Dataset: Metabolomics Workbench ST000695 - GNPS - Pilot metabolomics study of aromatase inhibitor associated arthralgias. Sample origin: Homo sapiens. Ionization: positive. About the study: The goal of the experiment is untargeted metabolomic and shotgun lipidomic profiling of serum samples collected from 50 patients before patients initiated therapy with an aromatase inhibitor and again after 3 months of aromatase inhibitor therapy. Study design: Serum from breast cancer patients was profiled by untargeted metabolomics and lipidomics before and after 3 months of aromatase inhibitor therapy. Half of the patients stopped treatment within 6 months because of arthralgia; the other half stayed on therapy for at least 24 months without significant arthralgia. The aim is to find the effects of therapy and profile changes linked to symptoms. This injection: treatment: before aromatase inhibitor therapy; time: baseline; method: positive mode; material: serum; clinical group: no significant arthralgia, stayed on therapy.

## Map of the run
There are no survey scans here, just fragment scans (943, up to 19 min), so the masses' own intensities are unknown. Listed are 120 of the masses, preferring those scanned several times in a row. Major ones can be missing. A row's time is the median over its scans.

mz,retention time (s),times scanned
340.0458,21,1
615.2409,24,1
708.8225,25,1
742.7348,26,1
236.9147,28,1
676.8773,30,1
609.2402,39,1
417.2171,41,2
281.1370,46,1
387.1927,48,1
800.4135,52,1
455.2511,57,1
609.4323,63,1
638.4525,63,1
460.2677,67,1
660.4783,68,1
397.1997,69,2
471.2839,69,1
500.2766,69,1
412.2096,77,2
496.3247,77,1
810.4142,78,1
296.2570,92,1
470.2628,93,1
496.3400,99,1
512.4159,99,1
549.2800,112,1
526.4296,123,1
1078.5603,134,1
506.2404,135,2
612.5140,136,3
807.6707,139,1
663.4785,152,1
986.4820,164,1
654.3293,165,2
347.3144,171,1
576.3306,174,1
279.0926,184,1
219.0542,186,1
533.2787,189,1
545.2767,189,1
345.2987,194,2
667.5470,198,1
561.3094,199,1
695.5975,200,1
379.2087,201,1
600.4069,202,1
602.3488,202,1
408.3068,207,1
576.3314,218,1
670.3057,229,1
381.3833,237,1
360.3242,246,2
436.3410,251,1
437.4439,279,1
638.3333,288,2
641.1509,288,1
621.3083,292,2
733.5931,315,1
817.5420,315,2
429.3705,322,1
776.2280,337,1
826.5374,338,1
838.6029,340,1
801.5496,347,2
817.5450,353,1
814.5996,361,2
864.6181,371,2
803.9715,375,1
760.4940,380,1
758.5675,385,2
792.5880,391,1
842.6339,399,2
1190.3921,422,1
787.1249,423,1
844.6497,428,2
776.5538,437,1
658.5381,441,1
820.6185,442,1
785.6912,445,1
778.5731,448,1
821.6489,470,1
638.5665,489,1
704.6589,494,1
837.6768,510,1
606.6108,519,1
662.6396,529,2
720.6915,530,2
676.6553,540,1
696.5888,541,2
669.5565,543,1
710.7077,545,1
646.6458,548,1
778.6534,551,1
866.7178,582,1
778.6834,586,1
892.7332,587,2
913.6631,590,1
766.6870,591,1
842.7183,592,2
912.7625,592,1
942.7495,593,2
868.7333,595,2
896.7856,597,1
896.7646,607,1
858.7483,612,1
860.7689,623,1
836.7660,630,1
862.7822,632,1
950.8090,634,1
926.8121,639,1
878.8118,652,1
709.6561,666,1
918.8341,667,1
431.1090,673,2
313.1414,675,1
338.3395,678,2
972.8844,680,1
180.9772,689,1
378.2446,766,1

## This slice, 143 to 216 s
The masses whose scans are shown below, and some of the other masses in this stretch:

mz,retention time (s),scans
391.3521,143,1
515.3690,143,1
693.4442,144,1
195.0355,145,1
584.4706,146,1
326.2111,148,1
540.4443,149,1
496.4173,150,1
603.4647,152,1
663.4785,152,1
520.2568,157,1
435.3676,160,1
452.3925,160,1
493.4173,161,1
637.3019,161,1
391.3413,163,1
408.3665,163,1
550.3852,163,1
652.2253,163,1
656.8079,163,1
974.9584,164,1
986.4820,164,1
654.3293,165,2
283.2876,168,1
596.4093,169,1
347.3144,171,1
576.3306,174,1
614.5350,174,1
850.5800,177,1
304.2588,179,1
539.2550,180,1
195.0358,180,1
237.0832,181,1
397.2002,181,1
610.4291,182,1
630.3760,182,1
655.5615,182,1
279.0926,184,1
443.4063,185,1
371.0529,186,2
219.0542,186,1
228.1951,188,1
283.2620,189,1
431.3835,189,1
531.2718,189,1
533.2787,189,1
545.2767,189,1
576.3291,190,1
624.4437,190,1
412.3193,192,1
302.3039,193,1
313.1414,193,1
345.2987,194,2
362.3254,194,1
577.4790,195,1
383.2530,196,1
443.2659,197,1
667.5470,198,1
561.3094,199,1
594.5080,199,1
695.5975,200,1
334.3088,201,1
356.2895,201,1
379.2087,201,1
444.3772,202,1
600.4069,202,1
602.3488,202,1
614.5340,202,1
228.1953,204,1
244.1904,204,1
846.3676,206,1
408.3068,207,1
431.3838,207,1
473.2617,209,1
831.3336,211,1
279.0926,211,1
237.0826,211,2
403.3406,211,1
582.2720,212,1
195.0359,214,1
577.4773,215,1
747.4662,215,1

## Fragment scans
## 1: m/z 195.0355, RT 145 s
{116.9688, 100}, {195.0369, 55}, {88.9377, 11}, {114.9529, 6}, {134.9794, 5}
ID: Likely inorganic or metal-containing ion.

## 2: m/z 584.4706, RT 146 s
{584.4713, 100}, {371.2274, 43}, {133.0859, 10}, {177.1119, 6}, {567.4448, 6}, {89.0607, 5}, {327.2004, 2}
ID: [M+NH4]+ of C30H62O9; a weak lead is CCCCCCCCCCCCCCOCCOCCOCCOCCOCCOCCOCCOCCO or something close to it.
Peak formulas, by exact mass: 584.4713: C30H66NO9+ (precursor); 567.4448: C30H63O9+ (NH3 lost); 371.2274: C16H35O9+; 327.2004: C14H31O8+; 177.1119: C8H17O4+; 133.0859: C6H13O3+; 89.0607: C4H9O2+
Possible structures for C30H62O9 [M+NH4]+ (probability): CCCCCCCCCCCCCCOCCOCCOCCOCCOCCOCCOCCOCCO, p=0.39; CCCCCCCCCCCCC(C)OCCOCCOCCOCCOCCOCCOCCOCCO (in silico), p=0.05; not listed, p=0.56

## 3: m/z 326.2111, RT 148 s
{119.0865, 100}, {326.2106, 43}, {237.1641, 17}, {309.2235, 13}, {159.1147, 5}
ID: Ion formula probably C21H28NO2+.
Peak formulas, by exact mass: 326.2106: C21H28NO2+ (precursor); 237.1641: C18H21+ (C3H7NO2 lost); 119.0865: C9H11+

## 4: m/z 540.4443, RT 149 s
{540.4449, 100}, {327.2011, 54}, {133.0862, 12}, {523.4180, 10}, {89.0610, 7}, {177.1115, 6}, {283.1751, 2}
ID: Ion C28H62NO8+, likely [M+NH4]+ of C28H58O8; structure open.
Peak formulas, by exact mass: 540.4449: C28H62NO8+ (precursor); 523.4180: C28H59O8+ (NH3 lost); 327.2011: C14H31O8+; 283.1751: C12H27O7+
Possible structures for C28H58O8 [M+NH4]+ (probability): CCCCCCCCCCCCCCOCCOCCOCCOCCOCCOCCOCCO, p=0.26; CCCCCCCCCCCCC(C)OCCOCCOCCOCCOCCOCCOCCO (in silico), p=0.06; not listed, p=0.68

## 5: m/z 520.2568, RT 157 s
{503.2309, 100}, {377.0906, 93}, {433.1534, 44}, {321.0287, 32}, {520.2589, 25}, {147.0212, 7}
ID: No confident match or formula.

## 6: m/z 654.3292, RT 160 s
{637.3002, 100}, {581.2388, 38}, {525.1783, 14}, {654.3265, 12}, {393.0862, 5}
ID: Ion formula probably C33H54NO8P2+. The call may need more than this one scan.

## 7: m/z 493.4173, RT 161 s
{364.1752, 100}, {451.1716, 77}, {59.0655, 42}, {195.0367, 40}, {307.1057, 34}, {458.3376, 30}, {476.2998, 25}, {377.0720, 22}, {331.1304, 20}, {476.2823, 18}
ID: Composition C26H57N2O6+; not identified further. This ion alone may not settle the call.

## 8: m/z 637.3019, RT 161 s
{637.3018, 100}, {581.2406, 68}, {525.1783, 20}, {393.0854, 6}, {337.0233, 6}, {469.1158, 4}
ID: Ion formula probably C33H51O8P2+. This ion alone may not settle the call.
Peak formulas, by exact mass: 637.3018: C33H51O8P2+ (precursor); 581.2406: C29H43O8P2+ (C4H8 lost); 525.1783: C25H35O8P2+; 469.1158: C21H27O8P2+; 393.0854: C15H23O8P2+

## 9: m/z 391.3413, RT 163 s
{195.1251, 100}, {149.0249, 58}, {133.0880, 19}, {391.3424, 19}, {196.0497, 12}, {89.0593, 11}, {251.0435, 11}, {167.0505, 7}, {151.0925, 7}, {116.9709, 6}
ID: Ion formula probably C22H47O5+. This ion alone may not settle the call. Much of the strong signal is not assigned to this ion.

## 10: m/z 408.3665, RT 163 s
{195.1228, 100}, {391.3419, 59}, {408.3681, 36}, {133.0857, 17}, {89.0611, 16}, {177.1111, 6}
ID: [M+NH4]+ of C22H46O5; a weak lead is 2-[2-[2-(2-tetradecoxyethoxy)ethoxy]ethoxy]ethanol, CCCCCCCCCCCCCCOCCOCCOCCOCCO or something close to it.
Peak formulas, by exact mass: 408.3681: C22H50NO5+ (precursor); 391.3419: C22H47O5+ (NH3 lost); 195.1228: C8H19O5+

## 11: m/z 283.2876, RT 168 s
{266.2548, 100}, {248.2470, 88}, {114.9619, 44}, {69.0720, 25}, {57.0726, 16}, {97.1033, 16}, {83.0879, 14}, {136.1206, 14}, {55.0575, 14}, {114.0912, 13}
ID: Not annotated.

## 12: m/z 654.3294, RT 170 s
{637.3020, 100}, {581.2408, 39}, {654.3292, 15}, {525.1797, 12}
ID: [M+NH4]+ of C33H50O8P2; best candidate, uncertain: CC(C)(C)c1ccc(OP2(=O)OCC3(CO2)COP(=O)(Oc2ccc(C(C)(C)C)cc2C(C)(C)C)OC3)c(C(C)(C)C)c1.
Peak formulas, by exact mass: 654.3292: C33H54NO8P2+ (precursor); 637.3020: C33H51O8P2+ (NH3 lost); 581.2408: C29H43O8P2+ (C4H11N lost); 525.1797: C25H35O8P2+
Possible structures for C33H50O8P2 [M+NH4]+ (probability): CC(C)(C)c1ccc(OP2(=O)OCC3(CO2)COP(=O)(Oc2ccc(C(C)(C)C)cc2C(C)(C)C)OC3)c(C(C)(C)C)c1, p=0.63; not listed, p=0.37

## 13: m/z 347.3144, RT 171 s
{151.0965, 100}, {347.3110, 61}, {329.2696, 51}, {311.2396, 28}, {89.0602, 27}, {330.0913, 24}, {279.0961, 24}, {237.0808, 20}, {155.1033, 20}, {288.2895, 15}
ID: Ion formula probably C20H43O4+.

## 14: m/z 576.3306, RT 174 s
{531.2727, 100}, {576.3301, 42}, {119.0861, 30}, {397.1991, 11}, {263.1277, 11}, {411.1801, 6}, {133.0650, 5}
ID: Ranked ion formulas (unconfirmed): C35H46NO6+, score 0.17. Fragments with one fitting formula: 119.0861 C9H11+.

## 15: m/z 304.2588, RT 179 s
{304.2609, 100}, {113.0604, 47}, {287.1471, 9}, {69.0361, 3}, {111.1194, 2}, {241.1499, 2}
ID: Ion formula probably C18H35NNaO+. This ion alone may not settle the call.

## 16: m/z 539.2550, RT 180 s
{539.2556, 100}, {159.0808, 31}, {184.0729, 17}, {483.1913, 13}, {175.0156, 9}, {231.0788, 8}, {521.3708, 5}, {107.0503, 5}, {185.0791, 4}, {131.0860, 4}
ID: Fragments with one fitting formula: 131.0860 C10H11+, 107.0503 C7H7O+.

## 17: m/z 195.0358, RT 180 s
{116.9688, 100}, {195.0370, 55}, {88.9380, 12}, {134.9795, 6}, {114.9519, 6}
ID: Likely inorganic or metal-containing ion.

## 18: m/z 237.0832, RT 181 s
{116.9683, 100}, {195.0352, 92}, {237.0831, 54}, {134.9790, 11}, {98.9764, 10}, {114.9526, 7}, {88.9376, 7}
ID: Likely inorganic or metal-containing ion.

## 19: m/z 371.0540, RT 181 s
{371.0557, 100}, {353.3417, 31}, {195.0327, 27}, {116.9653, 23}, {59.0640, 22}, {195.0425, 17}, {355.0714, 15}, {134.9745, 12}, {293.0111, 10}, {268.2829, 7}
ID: Likely metal adduct ion. This scan alone may not settle the call.

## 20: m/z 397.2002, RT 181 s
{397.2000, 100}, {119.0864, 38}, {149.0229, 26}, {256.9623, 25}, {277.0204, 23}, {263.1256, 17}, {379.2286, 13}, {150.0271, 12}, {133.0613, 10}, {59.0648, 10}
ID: Fragments with one fitting formula: 119.0864 C9H11+.

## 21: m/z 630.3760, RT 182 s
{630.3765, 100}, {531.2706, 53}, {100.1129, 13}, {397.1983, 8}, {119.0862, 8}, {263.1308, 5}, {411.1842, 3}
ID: Fragments with one fitting formula: 119.0862 C9H11+, 100.1129 C6H14N+.

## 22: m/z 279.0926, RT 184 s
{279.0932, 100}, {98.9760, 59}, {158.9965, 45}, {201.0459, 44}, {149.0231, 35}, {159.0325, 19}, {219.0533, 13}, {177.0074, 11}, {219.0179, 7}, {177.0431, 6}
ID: Composition C18H16OP+; not identified further. Much of the strong signal is not assigned to this ion.

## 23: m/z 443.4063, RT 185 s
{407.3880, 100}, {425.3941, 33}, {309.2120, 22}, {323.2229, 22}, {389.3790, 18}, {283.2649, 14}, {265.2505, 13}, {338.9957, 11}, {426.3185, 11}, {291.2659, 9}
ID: Ion formula probably C27H55O4+.
Peak formulas, by exact mass: 407.3880: C27H51O2+ (2 H2O lost); 389.3790: C27H49O+ (3 H2O lost); 283.2649: C18H35O2+
Possible structures for C27H54O4 [M+H]+ (probability): 13,16-dihydroxyheptacosanoic acid, CCCCCCCCCCCC(O)CCC(O)CCCCCCCCCCCC(=O)O, p=0.05; 15,18-dihydroxyheptacosanoic acid, CCCCCCCCCC(O)CCC(O)CCCCCCCCCCCCCC(=O)O, p=0.04; not listed, p=0.91

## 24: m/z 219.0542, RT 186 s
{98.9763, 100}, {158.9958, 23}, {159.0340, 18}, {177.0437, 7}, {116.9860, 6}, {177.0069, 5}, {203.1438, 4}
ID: Likely metal adduct ion.

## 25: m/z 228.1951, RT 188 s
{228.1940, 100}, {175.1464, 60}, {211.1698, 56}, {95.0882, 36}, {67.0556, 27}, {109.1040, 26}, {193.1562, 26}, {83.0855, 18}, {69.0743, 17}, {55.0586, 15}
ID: Precursor loses NH3 to 211.1698. Fragments with one fitting formula: 83.0855 C6H11+.

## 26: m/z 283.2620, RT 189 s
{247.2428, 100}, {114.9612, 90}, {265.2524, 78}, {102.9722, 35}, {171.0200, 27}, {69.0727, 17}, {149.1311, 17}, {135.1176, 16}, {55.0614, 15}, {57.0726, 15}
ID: Tentatively the lipid FA 18:1 (C18H34O2, [M+H]+).

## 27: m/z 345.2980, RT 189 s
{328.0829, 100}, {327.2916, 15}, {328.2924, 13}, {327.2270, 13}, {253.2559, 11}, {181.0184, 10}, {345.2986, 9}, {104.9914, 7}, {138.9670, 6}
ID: Composition C20H41O4+; not identified further. Much of the strong signal is not assigned to this ion.

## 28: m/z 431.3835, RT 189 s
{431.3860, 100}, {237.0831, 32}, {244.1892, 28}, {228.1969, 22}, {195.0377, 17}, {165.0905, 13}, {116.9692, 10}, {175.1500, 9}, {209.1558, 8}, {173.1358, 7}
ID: Ion formula probably C29H51O2+. This scan alone may not settle the call.

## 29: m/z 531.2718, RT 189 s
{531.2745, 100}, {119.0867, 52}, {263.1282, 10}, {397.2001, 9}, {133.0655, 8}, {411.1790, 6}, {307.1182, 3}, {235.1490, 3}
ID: Ion formula probably C33H39O6+. This ion alone may not settle the call.
Peak formulas, by exact mass: 531.2745: C33H39O6+ (precursor); 411.1790: C24H27O6+; 397.2001: C24H29O5+; 307.1182: C16H19O6+; 263.1282: C15H19O4+; 235.1490: C18H19+; 133.0655: C9H9O+; 119.0867: C9H11+

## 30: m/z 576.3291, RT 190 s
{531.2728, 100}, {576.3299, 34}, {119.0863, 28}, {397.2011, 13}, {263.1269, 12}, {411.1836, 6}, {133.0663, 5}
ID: Ranked ion formulas (unconfirmed): C35H46NO6+, score 0.20. Precursor loses C2H7N to 531.2728. Fragments with one fitting formula: 119.0863 C9H11+.

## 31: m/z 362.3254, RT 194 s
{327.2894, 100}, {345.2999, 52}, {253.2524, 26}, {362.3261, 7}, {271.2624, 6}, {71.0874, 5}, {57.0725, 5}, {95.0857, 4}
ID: Likely the lipid MG 17:0 (C20H40O4, [M+NH4]+).
Peak formulas, by exact mass: 362.3261: C20H44NO4+ (precursor); 345.2999: C20H41O4+ (NH3 lost); 327.2894: C20H39O3+ (H2O + NH3 lost); 271.2624: C17H35O2+ (C3H9NO2 lost); 253.2524: C17H33O+; 95.0857: C7H11+

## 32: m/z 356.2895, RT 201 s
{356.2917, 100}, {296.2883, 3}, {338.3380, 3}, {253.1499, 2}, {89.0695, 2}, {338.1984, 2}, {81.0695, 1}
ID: Composition C22H39NNaO+; not identified further. This ion alone may not settle the call.

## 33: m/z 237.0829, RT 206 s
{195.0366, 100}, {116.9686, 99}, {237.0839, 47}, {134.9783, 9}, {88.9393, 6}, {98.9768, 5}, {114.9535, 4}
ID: Likely inorganic or metal-containing ion.

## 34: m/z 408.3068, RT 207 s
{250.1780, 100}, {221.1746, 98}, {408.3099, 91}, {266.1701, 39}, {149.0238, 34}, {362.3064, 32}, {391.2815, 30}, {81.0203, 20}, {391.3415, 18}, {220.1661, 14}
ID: Ion formula probably C24H42NO4+. This scan alone may not settle the call.
Peak formulas, by exact mass: 408.3099: C24H42NO4+ (precursor); 362.3064: C23H40NO2+ (CH2O2 lost); 221.1746: C11H25O4+; 149.0238: C8H5O3+

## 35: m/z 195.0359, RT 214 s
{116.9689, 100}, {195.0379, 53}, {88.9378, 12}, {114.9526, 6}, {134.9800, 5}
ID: Likely inorganic or metal-containing ion.

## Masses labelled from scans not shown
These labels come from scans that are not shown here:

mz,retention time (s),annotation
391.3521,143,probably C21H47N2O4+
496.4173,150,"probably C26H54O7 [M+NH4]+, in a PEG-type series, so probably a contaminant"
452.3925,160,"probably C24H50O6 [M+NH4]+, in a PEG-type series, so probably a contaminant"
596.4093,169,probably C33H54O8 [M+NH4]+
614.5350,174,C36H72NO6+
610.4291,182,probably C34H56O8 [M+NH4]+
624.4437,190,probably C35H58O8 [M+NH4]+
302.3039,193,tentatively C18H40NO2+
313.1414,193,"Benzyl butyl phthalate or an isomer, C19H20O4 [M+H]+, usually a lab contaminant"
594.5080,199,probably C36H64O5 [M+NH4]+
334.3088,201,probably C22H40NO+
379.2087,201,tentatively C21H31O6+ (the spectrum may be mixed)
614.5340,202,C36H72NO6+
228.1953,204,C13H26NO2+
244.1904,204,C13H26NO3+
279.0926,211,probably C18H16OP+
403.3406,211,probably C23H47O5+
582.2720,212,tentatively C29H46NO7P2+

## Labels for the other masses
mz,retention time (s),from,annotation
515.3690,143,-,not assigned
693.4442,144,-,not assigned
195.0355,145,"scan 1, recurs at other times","probably an inorganic or metal-containing ion (perhaps background, or a peak's tail)"
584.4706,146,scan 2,"tentatively CCCCCCCCCCCCCCOCCOCCOCCOCCOCCOCCOCCOCCO or an isomer, C30H62O9 [M+NH4]+, usually a lab contaminant"
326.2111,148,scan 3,tentatively C21H28NO2+
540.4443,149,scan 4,"probably C28H58O8 [M+NH4]+, in a PEG-type series, so probably a contaminant"
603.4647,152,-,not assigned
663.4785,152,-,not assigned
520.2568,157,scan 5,not assigned
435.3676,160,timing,"probably [M+H]+ of the molecule that gives 452.3925 (C24H50O6), in a PEG-type series, so probably a contaminant"
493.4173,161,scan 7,probably C26H57N2O6+
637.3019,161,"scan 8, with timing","probably [M+H]+ of the molecule that gives 654.3293 (C33H50O8P2), usually a lab contaminant"
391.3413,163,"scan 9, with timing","probably [M+H]+ of the molecule that gives 408.3665 (C22H46O5), usually a lab contaminant"
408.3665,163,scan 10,"tentatively 2-[2-[2-(2-tetradecoxyethoxy)ethoxy]ethoxy]ethanol or an isomer, C22H46O5 [M+NH4]+, usually a lab contaminant"
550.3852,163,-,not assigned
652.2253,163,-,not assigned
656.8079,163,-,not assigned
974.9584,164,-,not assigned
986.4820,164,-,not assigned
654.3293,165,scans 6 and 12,"tentatively CC(C)(C)c1ccc(OP2(=O)OCC3(CO2)COP(=O)(Oc2ccc(C(C)(C)C)cc2C(C)(C)C)OC3)c(C(C)(C)C)c1, C33H50O8P2 [M+NH4]+, usually a lab contaminant"
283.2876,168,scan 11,not assigned
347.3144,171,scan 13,tentatively C20H43O4+
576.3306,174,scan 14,not assigned
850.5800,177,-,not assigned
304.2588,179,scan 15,tentatively C18H35NNaO+
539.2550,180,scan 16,not assigned
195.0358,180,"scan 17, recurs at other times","probably an inorganic or metal-containing ion (perhaps background, or a peak's tail)"
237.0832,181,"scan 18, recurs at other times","probably an inorganic or metal-containing ion (perhaps background, or a peak's tail)"
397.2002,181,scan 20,not assigned
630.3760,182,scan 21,not assigned
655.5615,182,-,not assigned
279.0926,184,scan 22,probably C18H16OP+ (the spectrum may be mixed)
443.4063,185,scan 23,tentatively C27H55O4+
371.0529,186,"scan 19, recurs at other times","probably a metal adduct ion (perhaps background, or a peak's tail)"
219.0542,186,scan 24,probably a metal adduct ion
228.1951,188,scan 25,not assigned
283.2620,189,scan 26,"tentatively FA 18:1, C18H34O2 [M+H]+"
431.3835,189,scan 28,tentatively C29H51O2+
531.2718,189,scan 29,tentatively C33H39O6+
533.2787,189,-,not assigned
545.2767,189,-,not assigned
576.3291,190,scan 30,not assigned
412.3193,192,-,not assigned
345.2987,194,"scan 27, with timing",probably [M+H]+ of the molecule that gives 362.3254 (likely MG 17:0)
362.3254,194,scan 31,"likely MG 17:0, C20H40O4 [M+NH4]+"
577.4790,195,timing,probably [M+H]+ of the molecule that gives 594.5080 (C36H64O5)
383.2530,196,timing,probably [M+K]+ of the molecule that gives 362.3254 (likely MG 17:0)
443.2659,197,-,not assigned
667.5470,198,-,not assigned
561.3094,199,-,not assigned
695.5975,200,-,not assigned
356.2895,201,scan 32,probably C22H39NNaO+
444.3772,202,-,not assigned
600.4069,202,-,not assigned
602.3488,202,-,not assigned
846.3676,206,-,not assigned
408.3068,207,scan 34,tentatively C24H42NO4+
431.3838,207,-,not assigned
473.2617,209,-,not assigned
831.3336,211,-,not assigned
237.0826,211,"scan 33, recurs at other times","probably an inorganic or metal-containing ion (perhaps background, or a peak's tail)"
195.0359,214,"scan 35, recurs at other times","probably an inorganic or metal-containing ion (perhaps background, or a peak's tail)"
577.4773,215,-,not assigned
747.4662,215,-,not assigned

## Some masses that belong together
- At 160 s, 2 masses probably come from one molecule, C24H50O6, in a PEG-type series, so probably a contaminant: 452.3925 [M+NH4]+ and 435.3676 [M+H]+.
- At 163 s, 2 masses probably come from one molecule, tentatively 2-[2-[2-(2-tetradecoxyethoxy)ethoxy]ethoxy]ethanol or an isomer (C22H46O5), usually a lab contaminant: 408.3665 [M+NH4]+ and 391.3413 [M+H]+.
- At 165 s, 2 masses probably come from one molecule, tentatively CC(C)(C)c1ccc(OP2(=O)OCC3(CO2)COP(=O)(Oc2ccc(C(C)(C)C)cc2C(C)(C)C)OC3)c(C(C)(C)C)c1 (C33H50O8P2), usually a lab contaminant: 654.3293 [M+NH4]+ and 637.3019 [M+H]+.
- At 194 s, 3 masses probably come from one molecule, likely MG 17:0 (C20H40O4): 362.3254 [M+NH4]+, 345.2987 [M+H]+ and 383.2530 [M+K]+.
- At 199 s, 2 masses probably come from one molecule, C36H64O5: 594.5080 [M+NH4]+ and 577.4790 [M+H]+.